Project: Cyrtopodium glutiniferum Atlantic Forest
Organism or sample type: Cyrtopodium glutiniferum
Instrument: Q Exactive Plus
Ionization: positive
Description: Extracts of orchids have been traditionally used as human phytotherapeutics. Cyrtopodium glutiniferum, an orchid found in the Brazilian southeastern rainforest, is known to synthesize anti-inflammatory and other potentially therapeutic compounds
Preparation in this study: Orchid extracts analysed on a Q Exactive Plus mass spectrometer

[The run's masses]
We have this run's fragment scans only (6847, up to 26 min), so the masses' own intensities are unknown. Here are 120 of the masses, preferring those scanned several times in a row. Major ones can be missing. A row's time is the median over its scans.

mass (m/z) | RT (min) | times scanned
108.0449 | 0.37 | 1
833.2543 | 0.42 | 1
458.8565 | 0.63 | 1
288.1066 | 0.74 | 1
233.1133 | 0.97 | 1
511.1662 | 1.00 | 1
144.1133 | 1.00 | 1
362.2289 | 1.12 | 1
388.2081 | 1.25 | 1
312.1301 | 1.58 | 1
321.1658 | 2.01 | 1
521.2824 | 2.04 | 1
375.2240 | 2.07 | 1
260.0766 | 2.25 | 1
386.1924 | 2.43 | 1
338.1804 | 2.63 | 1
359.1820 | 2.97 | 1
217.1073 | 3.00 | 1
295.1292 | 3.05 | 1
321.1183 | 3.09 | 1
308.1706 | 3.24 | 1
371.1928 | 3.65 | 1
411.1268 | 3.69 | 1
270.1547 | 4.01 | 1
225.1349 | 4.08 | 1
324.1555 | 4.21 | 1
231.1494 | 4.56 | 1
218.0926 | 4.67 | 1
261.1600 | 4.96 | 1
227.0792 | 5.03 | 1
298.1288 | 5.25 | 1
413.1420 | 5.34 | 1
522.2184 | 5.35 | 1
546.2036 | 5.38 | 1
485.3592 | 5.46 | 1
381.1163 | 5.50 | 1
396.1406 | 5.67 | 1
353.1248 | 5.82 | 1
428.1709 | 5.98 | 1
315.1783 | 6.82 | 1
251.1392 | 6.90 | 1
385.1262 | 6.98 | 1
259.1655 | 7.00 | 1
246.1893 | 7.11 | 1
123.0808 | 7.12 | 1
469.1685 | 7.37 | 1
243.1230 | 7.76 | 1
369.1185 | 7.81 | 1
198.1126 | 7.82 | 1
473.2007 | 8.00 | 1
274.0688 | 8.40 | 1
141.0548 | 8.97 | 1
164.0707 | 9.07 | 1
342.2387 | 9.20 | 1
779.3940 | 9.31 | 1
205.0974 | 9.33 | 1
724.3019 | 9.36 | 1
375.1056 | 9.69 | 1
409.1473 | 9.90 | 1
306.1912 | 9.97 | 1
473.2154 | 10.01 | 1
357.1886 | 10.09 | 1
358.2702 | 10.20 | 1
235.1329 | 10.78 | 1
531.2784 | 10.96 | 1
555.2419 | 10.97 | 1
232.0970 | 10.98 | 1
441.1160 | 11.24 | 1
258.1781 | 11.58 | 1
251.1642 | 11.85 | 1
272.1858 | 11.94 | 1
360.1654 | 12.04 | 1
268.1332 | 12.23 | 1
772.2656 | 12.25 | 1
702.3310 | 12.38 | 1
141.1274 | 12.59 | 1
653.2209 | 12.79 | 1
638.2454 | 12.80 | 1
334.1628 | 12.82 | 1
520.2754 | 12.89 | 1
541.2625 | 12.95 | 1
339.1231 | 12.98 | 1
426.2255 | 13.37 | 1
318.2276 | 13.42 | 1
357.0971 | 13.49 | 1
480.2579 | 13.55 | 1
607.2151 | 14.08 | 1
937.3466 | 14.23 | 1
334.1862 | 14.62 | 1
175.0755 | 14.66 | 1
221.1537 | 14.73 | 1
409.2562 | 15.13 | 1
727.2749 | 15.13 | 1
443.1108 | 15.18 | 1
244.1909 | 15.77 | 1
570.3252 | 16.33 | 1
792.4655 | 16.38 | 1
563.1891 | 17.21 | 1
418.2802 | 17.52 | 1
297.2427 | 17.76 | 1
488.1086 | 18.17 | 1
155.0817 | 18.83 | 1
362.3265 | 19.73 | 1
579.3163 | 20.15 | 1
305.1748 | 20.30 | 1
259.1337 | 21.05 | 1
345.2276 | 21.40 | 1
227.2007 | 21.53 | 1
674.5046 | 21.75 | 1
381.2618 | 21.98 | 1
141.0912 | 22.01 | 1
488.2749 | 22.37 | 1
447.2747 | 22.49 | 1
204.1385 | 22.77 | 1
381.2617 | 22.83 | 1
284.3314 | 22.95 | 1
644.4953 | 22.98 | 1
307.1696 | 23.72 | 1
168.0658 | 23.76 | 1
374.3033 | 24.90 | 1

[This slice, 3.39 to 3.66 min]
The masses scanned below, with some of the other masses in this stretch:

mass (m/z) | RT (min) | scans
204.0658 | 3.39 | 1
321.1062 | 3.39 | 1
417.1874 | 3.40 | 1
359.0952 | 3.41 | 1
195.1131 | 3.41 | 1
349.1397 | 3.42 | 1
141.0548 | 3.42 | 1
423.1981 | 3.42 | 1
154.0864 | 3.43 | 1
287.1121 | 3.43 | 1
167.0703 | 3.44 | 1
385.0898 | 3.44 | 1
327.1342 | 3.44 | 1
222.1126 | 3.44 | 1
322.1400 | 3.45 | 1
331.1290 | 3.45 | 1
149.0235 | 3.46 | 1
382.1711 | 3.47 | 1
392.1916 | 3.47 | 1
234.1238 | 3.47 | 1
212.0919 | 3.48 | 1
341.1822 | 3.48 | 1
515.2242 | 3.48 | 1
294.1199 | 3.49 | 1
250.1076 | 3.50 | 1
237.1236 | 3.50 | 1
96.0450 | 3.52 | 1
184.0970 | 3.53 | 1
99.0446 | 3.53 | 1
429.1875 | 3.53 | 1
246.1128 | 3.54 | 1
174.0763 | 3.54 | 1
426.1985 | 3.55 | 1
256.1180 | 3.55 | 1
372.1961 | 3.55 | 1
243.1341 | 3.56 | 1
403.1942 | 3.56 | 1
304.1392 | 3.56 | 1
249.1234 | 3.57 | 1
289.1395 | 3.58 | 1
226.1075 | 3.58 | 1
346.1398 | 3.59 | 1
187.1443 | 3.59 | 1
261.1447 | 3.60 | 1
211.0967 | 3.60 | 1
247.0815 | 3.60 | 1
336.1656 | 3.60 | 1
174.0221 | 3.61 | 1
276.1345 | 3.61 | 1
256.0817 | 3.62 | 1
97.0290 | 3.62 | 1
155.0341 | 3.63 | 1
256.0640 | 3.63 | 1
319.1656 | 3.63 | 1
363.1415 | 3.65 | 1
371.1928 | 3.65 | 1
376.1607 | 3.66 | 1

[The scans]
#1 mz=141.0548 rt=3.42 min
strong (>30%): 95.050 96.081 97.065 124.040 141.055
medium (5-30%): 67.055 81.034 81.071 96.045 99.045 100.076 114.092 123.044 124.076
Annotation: Likely formula C7H8O3 ([M+H]+, ion C7H9O3+).

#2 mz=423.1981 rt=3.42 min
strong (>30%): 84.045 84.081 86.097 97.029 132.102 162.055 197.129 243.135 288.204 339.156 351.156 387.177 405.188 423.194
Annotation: Mass differences fit H2O to 405.188, C6H12O6 to 243.135. Tentative formulas, best first: C17H31N2O10+, score 0.87. If right, neutral C17H30N2O10, [M+H]+. Assuming C17H31N2O10+: assigned ions: 405.188 C17H29N2O9+, 387.177 C17H27N2O8+, 351.156 C17H23N2O6+, 339.156 C16H23N2O6+, 243.135 C11H19N2O4+, 197.129 C10H17N2O2+, 162.055 C9H8NO2+, 132.102 C6H14NO2+, 97.029 C5H5O2+, 86.097 C5H12N+, 84.081 C5H10N+, 84.045 C4H6NO+. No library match.

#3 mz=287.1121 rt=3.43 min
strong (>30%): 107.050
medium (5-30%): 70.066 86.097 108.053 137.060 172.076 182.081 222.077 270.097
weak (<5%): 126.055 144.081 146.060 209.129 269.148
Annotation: Mass differences fit C6H12O6 to 107.050. Low-mass fragments fit 107.050 C7H7O+, 86.097 C5H12N+. No confident formula. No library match.

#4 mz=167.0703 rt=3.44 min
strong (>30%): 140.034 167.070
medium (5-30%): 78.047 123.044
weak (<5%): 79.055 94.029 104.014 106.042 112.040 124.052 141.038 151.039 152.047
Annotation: Likely formula C9H10O3 ([M+H]+, ion C9H11O3+).

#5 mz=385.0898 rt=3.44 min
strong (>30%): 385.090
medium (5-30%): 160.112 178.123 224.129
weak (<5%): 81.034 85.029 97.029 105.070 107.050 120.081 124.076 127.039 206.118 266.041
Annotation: Low-mass fragments fit 124.076 C7H10NO+, 120.081 C8H10N+, 105.070 C8H9+, 85.029 C4H5O2+. No confident formula. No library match.

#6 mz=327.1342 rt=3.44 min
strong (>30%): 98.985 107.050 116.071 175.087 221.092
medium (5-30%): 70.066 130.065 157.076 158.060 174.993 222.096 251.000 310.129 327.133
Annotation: Likely formula C18H18N2O4 ([M+H]+, ion C18H19N2O4+).
Annotated peaks: 70.066 C4H8N+; 107.050 C7H7O+; 116.071 C5H10NO2+; 130.065 C9H8N+; 157.076 C10H9N2+; 158.060 C10H8NO+; 175.087 C10H11N2O+; 221.092 C11H13N2O3+; 327.133 precursor

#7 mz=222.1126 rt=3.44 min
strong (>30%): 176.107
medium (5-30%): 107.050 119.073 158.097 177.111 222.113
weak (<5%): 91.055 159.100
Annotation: [M+H]+ of C12H15NO3; best candidate, uncertain: 2-(2-oxopropylamino)-3-phenylpropanoic acid, CC(=O)CNC(Cc1ccccc1)C(=O)O.
Possible structures for C12H15NO3 [M+H]+ (probability): 0.53 2-(2-oxopropylamino)-3-phenylpropanoic acid, CC(=O)CNC(Cc1ccccc1)C(=O)O; 0.47 something else
Annotated peaks: 91.055 C7H7+; 107.050 C7H7O+; 119.073 C8H9N+•; 158.097 C11H12N+ (CH2O2 + H2O lost); 176.107 C11H14NO+ (CH2O2 lost); 222.113 precursor

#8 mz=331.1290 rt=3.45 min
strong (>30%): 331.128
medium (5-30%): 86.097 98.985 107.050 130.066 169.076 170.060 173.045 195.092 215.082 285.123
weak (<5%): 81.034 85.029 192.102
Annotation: Mass differences fit C6H10O5 to 169.076. Low-mass fragments fit 130.066 C9H8N+, 107.050 C7H7O+, 86.097 C5H12N+, 85.029 C4H5O2+, 81.034 C5H5O+. No confident formula. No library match.

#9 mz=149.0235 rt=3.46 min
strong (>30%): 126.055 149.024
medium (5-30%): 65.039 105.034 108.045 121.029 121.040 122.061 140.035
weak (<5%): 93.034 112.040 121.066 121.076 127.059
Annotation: The ion is C8H5O3+. A better scan would help confirm this.

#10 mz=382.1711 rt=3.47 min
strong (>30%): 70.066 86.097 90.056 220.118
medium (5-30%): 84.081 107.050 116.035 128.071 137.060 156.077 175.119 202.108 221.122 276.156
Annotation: Likely formula C15H27NO10 ([M+H]+, ion C15H28NO10+).
Annotated peaks: 70.066 C4H8N+; 84.081 C5H10N+; 86.097 C5H12N+; 90.056 C3H8NO2+; 107.050 C7H7O+; 116.035 C4H6NO3+; 128.071 C6H10NO2+; 137.060 C8H9O2+; 202.108 C9H16NO4+; 220.118 C9H18NO5+

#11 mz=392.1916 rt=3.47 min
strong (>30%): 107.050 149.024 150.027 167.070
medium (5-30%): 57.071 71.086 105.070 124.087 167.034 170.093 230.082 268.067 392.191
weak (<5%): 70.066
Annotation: Low-mass fragments fit 170.093 C7H12N3O2+, 167.034 C8H7O4+, 149.024 C8H5O3+, 124.087 C6H10N3+, 107.050 C7H7O+, 105.070 C8H9+. No confident formula. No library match.

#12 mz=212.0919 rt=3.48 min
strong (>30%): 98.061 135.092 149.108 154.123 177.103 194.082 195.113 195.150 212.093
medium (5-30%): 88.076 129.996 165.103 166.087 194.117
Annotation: Tentative composition C10H14NO4+.

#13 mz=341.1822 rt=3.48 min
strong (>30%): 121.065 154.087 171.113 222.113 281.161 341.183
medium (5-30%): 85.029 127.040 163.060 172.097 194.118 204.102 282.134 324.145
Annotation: Mass differences fit C2H4O2 to 281.161. Low-mass fragments fit 172.097 C8H14NO3+, 171.113 C8H15N2O2+, 163.060 C6H11O5+, 154.087 C8H12NO2+, 127.040 C6H7O3+, 121.065 C8H9O+, 85.029 C4H5O2+. Tentative formulas, best first: C15H25N4O5+, score 0.50. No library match.

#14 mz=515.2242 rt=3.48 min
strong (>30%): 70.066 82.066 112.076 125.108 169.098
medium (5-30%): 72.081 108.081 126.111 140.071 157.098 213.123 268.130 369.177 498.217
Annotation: Low-mass fragments fit 169.098 C8H13N2O2+, 157.098 C7H13N2O2+, 140.071 C7H10NO2+, 125.108 C7H13N2+, 112.076 C6H10NO+, 108.081 C7H10N+, 82.066 C5H8N+, 72.081 C4H10N+. No confident formula. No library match.

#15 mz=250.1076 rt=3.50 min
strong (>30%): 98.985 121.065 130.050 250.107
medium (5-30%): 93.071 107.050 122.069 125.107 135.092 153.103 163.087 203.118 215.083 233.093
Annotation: Tentative composition C13H16NO4+. Another ion of the same compound would help confirm this.
Annotated peaks: 93.071 C7H9+; 107.050 C7H7O+; 121.065 C8H9O+; 130.050 C5H8NO3+; 250.107 precursor

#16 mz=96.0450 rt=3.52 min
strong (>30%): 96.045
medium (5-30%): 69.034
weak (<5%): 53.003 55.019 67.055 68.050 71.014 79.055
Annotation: Mass differences fit HCN to 69.034, CO to 68.050. No confident formula. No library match.

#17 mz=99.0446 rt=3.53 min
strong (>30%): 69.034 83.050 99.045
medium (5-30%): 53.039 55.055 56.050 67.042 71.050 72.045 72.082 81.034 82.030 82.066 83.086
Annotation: Likely formula C5H6O2 ([M+H]+, ion C5H7O2+).

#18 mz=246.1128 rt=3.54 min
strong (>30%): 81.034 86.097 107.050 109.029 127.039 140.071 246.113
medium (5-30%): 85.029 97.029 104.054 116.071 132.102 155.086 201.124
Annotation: The ion is C14H16NO3+.
Annotated peaks: 81.034 C5H5O+; 85.029 C4H5O2+; 97.029 C5H5O2+; 107.050 C7H7O+; 109.029 C6H5O2+; 116.071 C5H10NO2+; 127.039 C6H7O3+; 140.071 C7H10NO2+; 155.086 C12H11+ (C2H5NO3 lost); 246.113 precursor

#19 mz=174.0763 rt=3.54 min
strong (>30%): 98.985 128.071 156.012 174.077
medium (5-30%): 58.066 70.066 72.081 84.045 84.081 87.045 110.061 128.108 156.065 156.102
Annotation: Likely formula C7H11NO4 ([M+H]+, ion C7H12NO4+).
Annotated peaks: 58.066 C3H8N+; 70.066 C4H8N+; 72.081 C4H10N+; 84.045 C4H6NO+ (C3H6O3 lost); 84.081 C5H10N+ (C2H2O4 lost); 87.045 C4H7O2+ (C3H5NO2 lost); 110.061 C6H8NO+ (CH2O2 + H2O lost); 128.071 C6H10NO2+ (CH2O2 lost); 156.065 C7H10NO3+ (H2O lost); 174.077 precursor

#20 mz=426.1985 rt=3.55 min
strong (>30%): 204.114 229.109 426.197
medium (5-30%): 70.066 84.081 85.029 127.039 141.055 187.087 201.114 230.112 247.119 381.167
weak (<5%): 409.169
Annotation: Low-mass fragments fit 141.055 C7H9O3+, 127.039 C6H7O3+, 85.029 C4H5O2+, 84.081 C5H10N+, 70.066 C4H8N+. No confident formula. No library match.

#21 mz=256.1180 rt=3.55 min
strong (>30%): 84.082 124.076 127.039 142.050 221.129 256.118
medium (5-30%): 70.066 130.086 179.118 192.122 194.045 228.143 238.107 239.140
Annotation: Likely formula C12H17NO5 ([M+H]+, ion C12H18NO5+).
Possible structures for C12H17NO5 [M+H]+ (probability): 0.19 CC1=CC(=O)C2(O1)C(=O)NC(O)(CC(C)C)C2O; 0.13 Rubrobramide, CC(C)CC12NC(=O)C3(O)C(=O)CC(C)(OC13)O2; 0.68 something else
Annotated peaks: 70.066 C4H8N+; 84.082 C5H10N+; 124.076 C7H10NO+; 127.039 C6H7O3+; 130.086 C6H12NO2+; 142.050 C6H8NO3+; 194.045 C9H8NO4+; 256.118 precursor

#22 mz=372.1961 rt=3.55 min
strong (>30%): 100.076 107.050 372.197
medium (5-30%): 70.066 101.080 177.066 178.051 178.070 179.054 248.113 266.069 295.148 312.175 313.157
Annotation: Mass differences fit C2H4O2 to 312.175. Low-mass fragments fit 107.050 C7H7O+, 100.076 C5H10NO+, 70.066 C4H8N+. Tentative formulas, best first: C25H26NO2+, score 0.41. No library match.

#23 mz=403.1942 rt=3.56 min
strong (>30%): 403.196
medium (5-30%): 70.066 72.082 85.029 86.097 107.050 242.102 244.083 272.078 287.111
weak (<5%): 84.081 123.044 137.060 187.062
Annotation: Low-mass fragments fit 123.044 C7H7O2+, 107.050 C7H7O+, 86.097 C5H12N+, 85.029 C4H5O2+, 84.081 C5H10N+, 72.082 C4H10N+, 70.066 C4H8N+. No confident formula. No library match.

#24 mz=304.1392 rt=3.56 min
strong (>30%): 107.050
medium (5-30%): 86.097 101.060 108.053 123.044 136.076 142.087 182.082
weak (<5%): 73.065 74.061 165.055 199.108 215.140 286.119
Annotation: Likely formula C13H18O7 ([M+NH4]+, ion C13H22NO7+).
Possible structures for C13H18O7 [M+NH4]+ (probability): 0.12 Salicin, OCc1ccccc1OC1OC(CO)C(O)C(O)C1O; 0.88 something else
Annotated peaks: 101.060 C5H9O2+; 107.050 C7H7O+; 123.044 C7H7O2+; 182.082 C9H12NO3+

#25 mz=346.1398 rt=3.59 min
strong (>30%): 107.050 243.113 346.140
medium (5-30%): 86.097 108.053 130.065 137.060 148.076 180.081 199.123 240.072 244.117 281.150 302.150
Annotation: Tentative formulas, best first: C17H20N3O5+, score 0.67. If right, neutral C17H19N3O5, [M+H]+. Assuming C17H20N3O5+: fragment formulas: 243.113 C14H15N2O2+, 199.123 C13H15N2+, 180.081 C13H10N+, 148.076 C9H10NO+, 137.060 C8H9O2+, 130.065 C9H8N+, 107.050 C7H7O+, 86.097 C5H12N+. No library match.

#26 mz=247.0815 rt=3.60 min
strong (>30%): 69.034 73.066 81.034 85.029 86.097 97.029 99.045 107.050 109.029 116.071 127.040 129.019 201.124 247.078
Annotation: Mass differences fit C6H10O5 to 85.029. Low-mass fragments fit 129.019 C5H5O4+, 127.040 C6H7O3+, 116.071 C5H10NO2+, 109.029 C6H5O2+, 107.050 C7H7O+, 99.045 C5H7O2+, 97.029 C5H5O2+, 85.029 C4H5O2+, 81.034 C5H5O+, 69.034 C4H5O+. No confident formula. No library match.

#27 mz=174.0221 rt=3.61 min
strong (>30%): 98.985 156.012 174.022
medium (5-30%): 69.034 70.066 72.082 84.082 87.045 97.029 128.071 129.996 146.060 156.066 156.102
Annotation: Mass differences fit H2O to 156.012. Low-mass fragments fit 97.029 C5H5O2+, 87.045 C4H7O2+. No confident formula. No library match.

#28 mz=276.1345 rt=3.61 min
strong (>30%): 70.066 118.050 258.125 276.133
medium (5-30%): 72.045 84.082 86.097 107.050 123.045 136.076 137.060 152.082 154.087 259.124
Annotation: Mass differences fit H2O to 258.125. Low-mass fragments fit 154.087 C8H12NO2+, 152.082 C7H10N3O+, 136.076 C8H10NO+, 123.045 C7H7O2+, 118.050 C4H8NO3+, 107.050 C7H7O+, 86.097 C5H12N+, 84.082 C5H10N+. No confident formula. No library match.

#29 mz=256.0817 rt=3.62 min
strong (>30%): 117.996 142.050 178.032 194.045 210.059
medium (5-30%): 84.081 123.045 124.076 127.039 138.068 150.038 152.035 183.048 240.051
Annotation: Tentative composition C11H14NO6+.
Annotated peaks: 84.081 C5H10N+; 123.045 C7H7O2+; 124.076 C7H10NO+; 127.039 C6H7O3+; 138.068 C8H10O2+•; 142.050 C6H8NO3+; 152.035 C7H6NO3+; 194.045 C9H8NO4+ (C2H6O2 lost); 240.051 C10H10NO6+ (CH4 lost)

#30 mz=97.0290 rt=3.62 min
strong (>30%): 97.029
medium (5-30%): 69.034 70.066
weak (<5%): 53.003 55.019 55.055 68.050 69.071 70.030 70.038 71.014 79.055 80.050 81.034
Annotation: Mass differences fit CO to 69.034, C2H2O to 55.019. Low-mass fragments fit 81.034 C5H5O+. No confident formula. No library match.

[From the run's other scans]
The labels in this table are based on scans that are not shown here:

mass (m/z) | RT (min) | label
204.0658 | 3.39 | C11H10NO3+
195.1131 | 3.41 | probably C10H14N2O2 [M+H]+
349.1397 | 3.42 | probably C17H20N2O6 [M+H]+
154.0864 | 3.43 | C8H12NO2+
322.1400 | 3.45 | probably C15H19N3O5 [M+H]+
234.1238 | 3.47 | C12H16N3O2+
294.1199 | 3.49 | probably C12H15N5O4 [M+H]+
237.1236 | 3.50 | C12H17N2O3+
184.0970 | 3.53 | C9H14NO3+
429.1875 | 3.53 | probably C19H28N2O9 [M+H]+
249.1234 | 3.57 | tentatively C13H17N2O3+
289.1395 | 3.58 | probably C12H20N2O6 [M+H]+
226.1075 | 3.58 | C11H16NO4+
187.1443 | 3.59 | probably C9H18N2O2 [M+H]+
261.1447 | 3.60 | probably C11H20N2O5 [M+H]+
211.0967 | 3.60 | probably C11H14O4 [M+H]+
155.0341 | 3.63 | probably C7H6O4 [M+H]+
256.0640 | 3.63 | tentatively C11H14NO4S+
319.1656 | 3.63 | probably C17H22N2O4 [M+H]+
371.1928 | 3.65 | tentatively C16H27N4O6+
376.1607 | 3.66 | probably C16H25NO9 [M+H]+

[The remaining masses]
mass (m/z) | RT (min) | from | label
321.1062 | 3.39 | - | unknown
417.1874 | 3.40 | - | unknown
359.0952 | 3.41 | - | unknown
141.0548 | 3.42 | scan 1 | probably C7H8O3 [M+H]+
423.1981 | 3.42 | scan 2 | unknown
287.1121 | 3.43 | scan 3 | unknown
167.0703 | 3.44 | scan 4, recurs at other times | probably C9H10O3 [M+H]+ (perhaps background, or a peak's tail)
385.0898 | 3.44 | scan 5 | unknown
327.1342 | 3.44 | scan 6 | probably C18H18N2O4 [M+H]+
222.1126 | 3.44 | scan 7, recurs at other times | tentatively 2-(2-oxopropylamino)-3-phenylpropanoic acid, C12H15NO3 [M+H]+ (perhaps background, or a peak's tail)
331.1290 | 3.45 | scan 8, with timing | probably [M+H-H2O]+ of the molecule that gives 349.1397 (C17H20N2O6)
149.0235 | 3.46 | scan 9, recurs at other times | probably C8H5O3+ (perhaps background, or a peak's tail)
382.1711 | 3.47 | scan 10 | probably C15H27NO10 [M+H]+
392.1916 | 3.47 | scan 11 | unknown
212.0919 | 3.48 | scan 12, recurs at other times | tentatively C10H14NO4+ (perhaps background, or a peak's tail)
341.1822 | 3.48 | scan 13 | unknown
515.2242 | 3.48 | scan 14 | unknown
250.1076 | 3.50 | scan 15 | tentatively C13H16NO4+
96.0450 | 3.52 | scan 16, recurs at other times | unknown (perhaps background, or a peak's tail)
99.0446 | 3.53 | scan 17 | probably C5H6O2 [M+H]+
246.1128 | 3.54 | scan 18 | C14H16NO3+
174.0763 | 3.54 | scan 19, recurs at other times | probably C7H11NO4 [M+H]+ (perhaps background, or a peak's tail)
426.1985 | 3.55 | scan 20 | unknown
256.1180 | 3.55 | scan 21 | probably C12H17NO5 [M+H]+
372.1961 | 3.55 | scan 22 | unknown
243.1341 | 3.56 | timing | probably [M+H-H2O]+ of the molecule that gives 261.1447 (C11H20N2O5)
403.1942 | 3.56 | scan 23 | unknown
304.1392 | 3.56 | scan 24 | probably C13H18O7 [M+NH4]+
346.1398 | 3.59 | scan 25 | unknown
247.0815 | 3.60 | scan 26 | unknown
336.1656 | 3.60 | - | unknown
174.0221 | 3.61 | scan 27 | unknown
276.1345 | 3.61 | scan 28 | unknown
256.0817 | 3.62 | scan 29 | tentatively C11H14NO6+
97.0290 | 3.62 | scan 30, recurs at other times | unknown (perhaps background, or a peak's tail)
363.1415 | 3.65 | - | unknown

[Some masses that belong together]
- At 3.42 min, 2 masses probably come from one molecule, C17H20N2O6: 349.1397 [M+H]+ and 331.1290 [M+H-H2O]+.
- At 3.60 min, 2 masses probably come from one molecule, C11H20N2O5: 261.1447 [M+H]+ and 243.1341 [M+H-H2O]+.